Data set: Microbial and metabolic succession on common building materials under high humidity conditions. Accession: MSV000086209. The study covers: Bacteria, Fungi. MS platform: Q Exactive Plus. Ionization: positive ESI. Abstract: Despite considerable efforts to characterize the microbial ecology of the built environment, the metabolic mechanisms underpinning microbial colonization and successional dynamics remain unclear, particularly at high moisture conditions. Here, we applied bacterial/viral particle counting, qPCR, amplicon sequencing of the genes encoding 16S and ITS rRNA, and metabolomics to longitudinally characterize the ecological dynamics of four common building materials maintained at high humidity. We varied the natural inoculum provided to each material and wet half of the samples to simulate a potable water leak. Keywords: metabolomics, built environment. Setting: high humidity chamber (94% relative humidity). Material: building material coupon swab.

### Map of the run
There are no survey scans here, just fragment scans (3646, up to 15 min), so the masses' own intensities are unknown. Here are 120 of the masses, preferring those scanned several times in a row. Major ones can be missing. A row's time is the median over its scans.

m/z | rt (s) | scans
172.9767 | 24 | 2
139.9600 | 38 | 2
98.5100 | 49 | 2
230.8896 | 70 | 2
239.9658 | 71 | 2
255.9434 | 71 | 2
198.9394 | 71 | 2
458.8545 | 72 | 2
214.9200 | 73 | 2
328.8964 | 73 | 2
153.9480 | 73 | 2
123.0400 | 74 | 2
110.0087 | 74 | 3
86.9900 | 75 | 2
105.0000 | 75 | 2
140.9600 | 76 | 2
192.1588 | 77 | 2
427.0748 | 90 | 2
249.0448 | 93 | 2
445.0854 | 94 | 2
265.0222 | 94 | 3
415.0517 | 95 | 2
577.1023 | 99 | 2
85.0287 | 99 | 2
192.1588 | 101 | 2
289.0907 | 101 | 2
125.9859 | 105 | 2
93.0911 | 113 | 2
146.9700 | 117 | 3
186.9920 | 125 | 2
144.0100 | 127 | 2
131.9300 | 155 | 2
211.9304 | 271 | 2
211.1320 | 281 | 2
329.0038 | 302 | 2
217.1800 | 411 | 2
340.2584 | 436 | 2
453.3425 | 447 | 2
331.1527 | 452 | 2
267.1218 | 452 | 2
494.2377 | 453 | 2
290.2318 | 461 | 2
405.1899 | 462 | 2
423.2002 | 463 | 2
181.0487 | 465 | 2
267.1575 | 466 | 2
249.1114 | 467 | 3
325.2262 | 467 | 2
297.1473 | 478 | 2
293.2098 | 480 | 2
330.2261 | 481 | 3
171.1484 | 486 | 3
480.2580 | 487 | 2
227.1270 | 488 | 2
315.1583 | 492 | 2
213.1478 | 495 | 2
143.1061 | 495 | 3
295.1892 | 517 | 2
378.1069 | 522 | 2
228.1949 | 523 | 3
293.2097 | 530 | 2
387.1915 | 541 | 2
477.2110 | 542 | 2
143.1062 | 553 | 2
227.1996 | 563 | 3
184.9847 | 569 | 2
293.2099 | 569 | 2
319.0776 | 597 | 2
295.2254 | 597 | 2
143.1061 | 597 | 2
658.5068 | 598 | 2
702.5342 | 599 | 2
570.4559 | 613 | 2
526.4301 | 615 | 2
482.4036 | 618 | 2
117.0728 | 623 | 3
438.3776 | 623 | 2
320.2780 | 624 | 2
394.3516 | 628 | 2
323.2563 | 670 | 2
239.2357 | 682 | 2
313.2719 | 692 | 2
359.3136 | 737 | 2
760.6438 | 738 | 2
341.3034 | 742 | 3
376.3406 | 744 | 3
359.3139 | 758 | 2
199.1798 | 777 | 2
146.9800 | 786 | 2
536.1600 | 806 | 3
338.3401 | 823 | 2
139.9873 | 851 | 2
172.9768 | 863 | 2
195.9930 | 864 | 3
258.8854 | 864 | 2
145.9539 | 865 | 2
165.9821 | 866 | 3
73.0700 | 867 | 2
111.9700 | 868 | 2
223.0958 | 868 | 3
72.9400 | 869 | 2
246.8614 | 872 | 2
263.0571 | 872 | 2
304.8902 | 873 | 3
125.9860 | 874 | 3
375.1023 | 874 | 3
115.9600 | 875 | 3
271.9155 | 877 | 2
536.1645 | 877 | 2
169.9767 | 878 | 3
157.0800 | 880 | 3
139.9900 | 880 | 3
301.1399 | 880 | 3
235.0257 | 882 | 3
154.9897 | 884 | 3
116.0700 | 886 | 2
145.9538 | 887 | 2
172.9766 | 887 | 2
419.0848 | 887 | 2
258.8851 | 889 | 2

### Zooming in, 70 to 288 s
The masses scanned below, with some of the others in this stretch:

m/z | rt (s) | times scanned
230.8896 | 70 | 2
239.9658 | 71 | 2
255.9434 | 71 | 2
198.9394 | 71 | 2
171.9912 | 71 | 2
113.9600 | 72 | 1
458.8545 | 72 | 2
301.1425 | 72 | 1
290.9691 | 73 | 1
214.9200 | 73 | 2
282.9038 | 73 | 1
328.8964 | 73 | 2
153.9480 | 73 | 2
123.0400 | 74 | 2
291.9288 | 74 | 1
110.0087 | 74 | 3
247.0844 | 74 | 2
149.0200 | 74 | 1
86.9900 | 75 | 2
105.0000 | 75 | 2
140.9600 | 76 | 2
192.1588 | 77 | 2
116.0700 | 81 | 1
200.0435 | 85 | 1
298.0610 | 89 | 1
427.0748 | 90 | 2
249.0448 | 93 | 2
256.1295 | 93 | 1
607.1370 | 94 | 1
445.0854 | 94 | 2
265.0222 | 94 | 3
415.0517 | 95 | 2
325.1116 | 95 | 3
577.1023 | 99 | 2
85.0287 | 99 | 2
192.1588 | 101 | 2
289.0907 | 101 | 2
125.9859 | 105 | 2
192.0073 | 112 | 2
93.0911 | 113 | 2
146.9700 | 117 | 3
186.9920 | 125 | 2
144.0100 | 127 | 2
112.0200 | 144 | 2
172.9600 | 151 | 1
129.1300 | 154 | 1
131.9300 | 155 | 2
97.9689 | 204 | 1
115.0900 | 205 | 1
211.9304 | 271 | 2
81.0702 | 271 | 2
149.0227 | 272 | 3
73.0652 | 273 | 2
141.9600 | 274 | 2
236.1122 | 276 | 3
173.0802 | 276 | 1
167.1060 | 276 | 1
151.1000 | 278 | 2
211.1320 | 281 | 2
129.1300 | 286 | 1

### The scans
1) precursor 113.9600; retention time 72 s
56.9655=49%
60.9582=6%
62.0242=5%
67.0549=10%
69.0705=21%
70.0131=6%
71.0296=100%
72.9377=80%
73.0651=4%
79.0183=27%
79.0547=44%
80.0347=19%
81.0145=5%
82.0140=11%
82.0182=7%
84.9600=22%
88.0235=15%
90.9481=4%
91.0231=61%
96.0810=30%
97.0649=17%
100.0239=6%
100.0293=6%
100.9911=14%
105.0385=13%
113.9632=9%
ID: No annotation.

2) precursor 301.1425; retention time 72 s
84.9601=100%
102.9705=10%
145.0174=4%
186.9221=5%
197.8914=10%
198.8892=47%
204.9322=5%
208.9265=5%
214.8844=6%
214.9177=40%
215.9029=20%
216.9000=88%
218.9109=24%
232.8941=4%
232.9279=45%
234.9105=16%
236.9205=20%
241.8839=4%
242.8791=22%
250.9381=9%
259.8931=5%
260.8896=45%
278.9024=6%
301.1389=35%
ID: Best ion formula, uncertain: C18H21O4+. Possibly formed in the source. Much of the strong signal is not assigned to this ion.

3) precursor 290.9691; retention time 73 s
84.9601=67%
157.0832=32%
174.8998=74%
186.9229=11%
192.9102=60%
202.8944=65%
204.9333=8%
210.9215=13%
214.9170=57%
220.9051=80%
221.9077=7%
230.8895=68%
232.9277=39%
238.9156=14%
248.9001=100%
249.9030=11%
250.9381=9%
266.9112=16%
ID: Likely inorganic or metal-containing ion.

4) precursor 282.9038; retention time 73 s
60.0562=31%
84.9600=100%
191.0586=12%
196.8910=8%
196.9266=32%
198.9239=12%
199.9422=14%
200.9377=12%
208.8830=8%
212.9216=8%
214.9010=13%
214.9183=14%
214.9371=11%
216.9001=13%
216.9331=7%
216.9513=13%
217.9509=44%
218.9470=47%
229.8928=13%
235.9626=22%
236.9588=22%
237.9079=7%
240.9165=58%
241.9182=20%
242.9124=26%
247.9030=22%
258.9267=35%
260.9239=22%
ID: Probably not a sample metabolite as such: iron adduct ion, FeC4H4N2O7Cl+.

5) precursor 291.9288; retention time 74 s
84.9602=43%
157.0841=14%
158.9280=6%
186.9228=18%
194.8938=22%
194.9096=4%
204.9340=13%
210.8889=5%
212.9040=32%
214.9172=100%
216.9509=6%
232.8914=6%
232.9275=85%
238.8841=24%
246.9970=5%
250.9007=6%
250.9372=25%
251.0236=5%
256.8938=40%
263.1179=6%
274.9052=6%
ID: Likely inorganic or metal-containing ion.

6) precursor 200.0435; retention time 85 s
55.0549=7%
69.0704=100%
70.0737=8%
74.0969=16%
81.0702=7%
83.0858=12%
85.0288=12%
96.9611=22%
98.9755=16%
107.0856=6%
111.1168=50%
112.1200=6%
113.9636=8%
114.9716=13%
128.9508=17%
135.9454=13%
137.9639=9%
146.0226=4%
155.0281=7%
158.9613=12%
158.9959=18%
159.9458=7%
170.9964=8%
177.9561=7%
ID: Unassigned.

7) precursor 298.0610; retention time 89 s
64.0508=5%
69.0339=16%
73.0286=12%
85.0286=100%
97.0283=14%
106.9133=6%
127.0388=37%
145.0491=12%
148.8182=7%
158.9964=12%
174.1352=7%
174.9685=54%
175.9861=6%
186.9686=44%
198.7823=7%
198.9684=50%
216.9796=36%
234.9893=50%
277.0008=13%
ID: By mass alone: 85.0286 C4H5O2+, 73.0286 C3H5O2+, 69.0339 C4H5O+.

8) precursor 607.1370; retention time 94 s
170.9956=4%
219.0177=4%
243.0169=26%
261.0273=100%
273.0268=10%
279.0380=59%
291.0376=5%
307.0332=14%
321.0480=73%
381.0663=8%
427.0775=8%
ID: Formula candidates: C18H33N4O15P2+ 0.11; C26H27N2O15+ 0.08.

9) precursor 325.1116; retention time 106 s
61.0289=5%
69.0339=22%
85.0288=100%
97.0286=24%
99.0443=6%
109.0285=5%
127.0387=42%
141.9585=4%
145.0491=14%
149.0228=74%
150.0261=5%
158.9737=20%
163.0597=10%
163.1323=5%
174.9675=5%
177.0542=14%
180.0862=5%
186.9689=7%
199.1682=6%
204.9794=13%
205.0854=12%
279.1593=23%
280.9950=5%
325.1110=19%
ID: The ion is C12H21O10+.
Peak formulas, by exact mass: m/z 61.0289 C2H5O2+ | m/z 69.0339 C4H5O+ | m/z 85.0288 C4H5O2+ | m/z 97.0286 C5H5O2+ | m/z 99.0443 C5H7O2+ | m/z 109.0285 C6H5O2+ | m/z 127.0387 C6H7O3+ | m/z 145.0491 C6H9O4+ | m/z 149.0228 C8H5O3+ | m/z 163.0597 C6H11O5+ | m/z 163.1323 C8H19O3+ | m/z 177.0542 C10H9O3+ | m/z 325.1110 C12H21O10+ precursor

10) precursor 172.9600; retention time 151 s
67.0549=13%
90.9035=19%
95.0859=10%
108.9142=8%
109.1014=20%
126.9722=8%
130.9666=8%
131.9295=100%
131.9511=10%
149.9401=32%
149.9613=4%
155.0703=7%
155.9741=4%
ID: Likely inorganic or metal-containing ion.

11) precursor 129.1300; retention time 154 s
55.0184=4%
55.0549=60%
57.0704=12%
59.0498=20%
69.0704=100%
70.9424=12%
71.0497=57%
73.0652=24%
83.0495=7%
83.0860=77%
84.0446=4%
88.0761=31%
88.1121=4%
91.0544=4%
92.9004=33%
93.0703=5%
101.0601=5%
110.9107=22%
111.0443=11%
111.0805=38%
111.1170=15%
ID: By mass alone: 59.0498 C3H7O+, 55.0549 C4H7+.

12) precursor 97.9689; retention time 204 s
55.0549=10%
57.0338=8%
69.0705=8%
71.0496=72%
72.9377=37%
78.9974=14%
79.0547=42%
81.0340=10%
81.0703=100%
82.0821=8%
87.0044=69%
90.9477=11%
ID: Unassigned.

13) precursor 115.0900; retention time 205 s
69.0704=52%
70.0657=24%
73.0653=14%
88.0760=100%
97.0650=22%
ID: Unassigned.

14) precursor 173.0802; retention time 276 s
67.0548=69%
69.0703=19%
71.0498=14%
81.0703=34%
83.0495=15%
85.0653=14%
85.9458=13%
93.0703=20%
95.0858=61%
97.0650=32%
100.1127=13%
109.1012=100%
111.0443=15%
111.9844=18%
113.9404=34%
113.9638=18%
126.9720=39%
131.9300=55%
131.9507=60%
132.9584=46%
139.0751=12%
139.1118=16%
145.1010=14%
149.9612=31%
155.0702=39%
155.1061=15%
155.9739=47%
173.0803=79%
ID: Best ion formula, uncertain: C8H13O4+.

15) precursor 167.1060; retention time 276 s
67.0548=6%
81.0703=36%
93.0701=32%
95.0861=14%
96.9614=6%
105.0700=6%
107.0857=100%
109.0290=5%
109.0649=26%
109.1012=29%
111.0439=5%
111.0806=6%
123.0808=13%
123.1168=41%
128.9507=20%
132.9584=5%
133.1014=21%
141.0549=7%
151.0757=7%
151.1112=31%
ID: Ion C10H15O2+, likely [M+H]+ of C10H14O2; structure open.
Possible structures for C10H14O2 [M+H]+ (probability): Nepetalactone, CC1=COC(=O)C2C(C)CCC12 (7%) | Wine lactone, CC1=CC2OC(=O)C(C)C2CC1 (4%) | not listed (89%)
Peak formulas, by exact mass: m/z 67.0548 C5H7+ | m/z 81.0703 C6H9+ | m/z 93.0701 C7H9+ | m/z 95.0861 C7H11+ | m/z 105.0700 C8H9+ | m/z 107.0857 C8H11+ | m/z 109.0290 C6H5O2+ | m/z 109.0649 C7H9O+ | m/z 109.1012 C8H13+ | m/z 111.0439 C6H7O2+ | m/z 111.0806 C7H11O+ | m/z 123.0808 C8H11O+ | m/z 123.1168 C9H15+ | m/z 151.0757 C9H11O2+

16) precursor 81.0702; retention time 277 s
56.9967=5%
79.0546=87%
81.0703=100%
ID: The ion is C6H9+. This scan alone may not settle the call.

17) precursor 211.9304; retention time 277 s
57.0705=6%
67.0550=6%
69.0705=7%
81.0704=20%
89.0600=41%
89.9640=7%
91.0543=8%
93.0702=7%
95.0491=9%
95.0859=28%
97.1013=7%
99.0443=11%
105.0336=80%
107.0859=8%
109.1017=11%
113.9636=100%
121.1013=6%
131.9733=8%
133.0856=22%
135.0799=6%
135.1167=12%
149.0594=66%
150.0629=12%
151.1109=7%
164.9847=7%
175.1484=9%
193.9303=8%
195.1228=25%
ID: No confident match or formula.

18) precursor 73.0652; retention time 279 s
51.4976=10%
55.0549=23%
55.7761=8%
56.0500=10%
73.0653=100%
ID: Ion C4H9O+, likely [M+H]+ of C4H8O; structure open.

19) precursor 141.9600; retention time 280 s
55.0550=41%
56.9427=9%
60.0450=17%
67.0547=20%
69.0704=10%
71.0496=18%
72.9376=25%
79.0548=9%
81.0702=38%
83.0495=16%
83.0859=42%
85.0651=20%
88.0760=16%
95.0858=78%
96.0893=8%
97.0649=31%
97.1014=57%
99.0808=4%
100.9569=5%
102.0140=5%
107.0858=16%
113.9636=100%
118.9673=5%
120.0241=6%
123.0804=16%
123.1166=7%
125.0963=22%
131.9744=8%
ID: Unknown.

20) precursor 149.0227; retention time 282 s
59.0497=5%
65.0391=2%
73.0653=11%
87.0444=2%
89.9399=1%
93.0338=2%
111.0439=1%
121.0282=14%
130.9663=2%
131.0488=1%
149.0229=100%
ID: The ion is C8H5O3+. Possibly formed in the source.

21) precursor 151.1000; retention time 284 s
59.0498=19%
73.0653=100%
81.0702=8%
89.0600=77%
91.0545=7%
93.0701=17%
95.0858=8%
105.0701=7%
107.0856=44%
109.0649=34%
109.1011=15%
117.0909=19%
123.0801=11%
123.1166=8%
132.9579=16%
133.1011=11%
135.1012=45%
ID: By mass alone: 109.1011 C8H13+, 107.0856 C8H11+, 105.0701 C8H9+, 95.0858 C7H11+, 93.0701 C7H9+, 91.0545 C7H7+, 81.0702 C6H9+.

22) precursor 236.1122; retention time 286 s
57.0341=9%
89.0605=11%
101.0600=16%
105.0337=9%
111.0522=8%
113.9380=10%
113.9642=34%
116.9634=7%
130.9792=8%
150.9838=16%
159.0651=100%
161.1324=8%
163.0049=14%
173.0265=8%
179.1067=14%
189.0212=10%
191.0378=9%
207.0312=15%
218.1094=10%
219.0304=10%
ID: [M+NH4]+ of C9H14O6; best candidate, uncertain: triacetin, CC(=O)OCC(COC(C)=O)OC(C)=O.
Possible structures for C9H14O6 [M+NH4]+ (probability): triacetin, CC(=O)OCC(COC(C)=O)OC(C)=O (56%) | 1,1-diacetyloxypropan-2-yl acetate, CC(=O)OC(C)C(OC(C)=O)OC(C)=O (8%) | not listed (36%)
Peak formulas, by exact mass: m/z 57.0341 C3H5O+ | m/z 89.0605 C4H9O2+ | m/z 101.0600 C5H9O2+ | m/z 105.0337 C7H5O+ | m/z 159.0651 C7H11O4+

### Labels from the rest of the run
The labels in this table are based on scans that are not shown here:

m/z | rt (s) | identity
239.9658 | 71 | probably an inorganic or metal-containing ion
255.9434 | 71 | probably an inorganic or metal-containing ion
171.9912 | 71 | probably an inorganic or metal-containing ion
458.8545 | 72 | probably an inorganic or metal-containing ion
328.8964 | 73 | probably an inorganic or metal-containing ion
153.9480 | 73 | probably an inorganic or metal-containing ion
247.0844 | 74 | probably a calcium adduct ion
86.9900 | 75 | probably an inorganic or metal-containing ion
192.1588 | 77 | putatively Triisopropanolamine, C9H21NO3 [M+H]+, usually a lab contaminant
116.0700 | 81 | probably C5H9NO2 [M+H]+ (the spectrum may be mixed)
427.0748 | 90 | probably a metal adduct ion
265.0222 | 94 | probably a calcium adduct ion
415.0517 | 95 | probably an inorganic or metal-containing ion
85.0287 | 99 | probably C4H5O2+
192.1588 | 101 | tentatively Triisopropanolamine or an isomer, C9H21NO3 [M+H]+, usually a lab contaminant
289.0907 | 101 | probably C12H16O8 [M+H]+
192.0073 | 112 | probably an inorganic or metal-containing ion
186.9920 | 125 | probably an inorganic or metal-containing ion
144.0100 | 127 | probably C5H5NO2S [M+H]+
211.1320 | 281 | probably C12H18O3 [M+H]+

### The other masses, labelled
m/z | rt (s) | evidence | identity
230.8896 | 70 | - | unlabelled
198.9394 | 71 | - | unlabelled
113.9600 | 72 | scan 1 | unlabelled
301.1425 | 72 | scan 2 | tentatively C18H21O4+ (the spectrum may be mixed)
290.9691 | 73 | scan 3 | probably an inorganic or metal-containing ion
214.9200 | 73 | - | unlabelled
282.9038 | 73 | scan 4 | probably an iron adduct ion
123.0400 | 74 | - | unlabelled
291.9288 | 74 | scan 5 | probably an inorganic or metal-containing ion
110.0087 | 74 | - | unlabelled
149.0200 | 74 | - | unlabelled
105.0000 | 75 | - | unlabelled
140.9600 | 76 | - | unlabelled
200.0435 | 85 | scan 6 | unlabelled
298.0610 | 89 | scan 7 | unlabelled
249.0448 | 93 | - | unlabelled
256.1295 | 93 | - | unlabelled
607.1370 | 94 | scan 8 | unlabelled
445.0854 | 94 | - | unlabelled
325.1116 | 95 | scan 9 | C12H21O10+
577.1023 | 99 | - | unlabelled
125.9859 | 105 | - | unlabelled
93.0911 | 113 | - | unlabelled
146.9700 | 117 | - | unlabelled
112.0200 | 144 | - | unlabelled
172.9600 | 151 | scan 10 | probably an inorganic or metal-containing ion
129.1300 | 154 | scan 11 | unlabelled
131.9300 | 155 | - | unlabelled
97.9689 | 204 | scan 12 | unlabelled
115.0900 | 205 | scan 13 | unlabelled
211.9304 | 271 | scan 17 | unlabelled
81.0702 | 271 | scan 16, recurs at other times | probably C6H9+ (perhaps background, or a peak's tail)
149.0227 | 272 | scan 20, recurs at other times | probably C8H5O3+ (perhaps background, or a peak's tail)
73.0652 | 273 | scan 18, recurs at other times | probably C4H8O [M+H]+ (perhaps background, or a peak's tail)
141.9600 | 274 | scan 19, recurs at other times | unlabelled (perhaps background, or a peak's tail)
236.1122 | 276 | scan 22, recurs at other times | tentatively triacetin, C9H14O6 [M+NH4]+ (perhaps background, or a peak's tail)
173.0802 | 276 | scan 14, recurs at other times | tentatively C8H13O4+ (perhaps background, or a peak's tail)
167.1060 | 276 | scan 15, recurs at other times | probably C10H14O2 [M+H]+ (perhaps background, or a peak's tail)
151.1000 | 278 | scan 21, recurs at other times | unlabelled (perhaps background, or a peak's tail)
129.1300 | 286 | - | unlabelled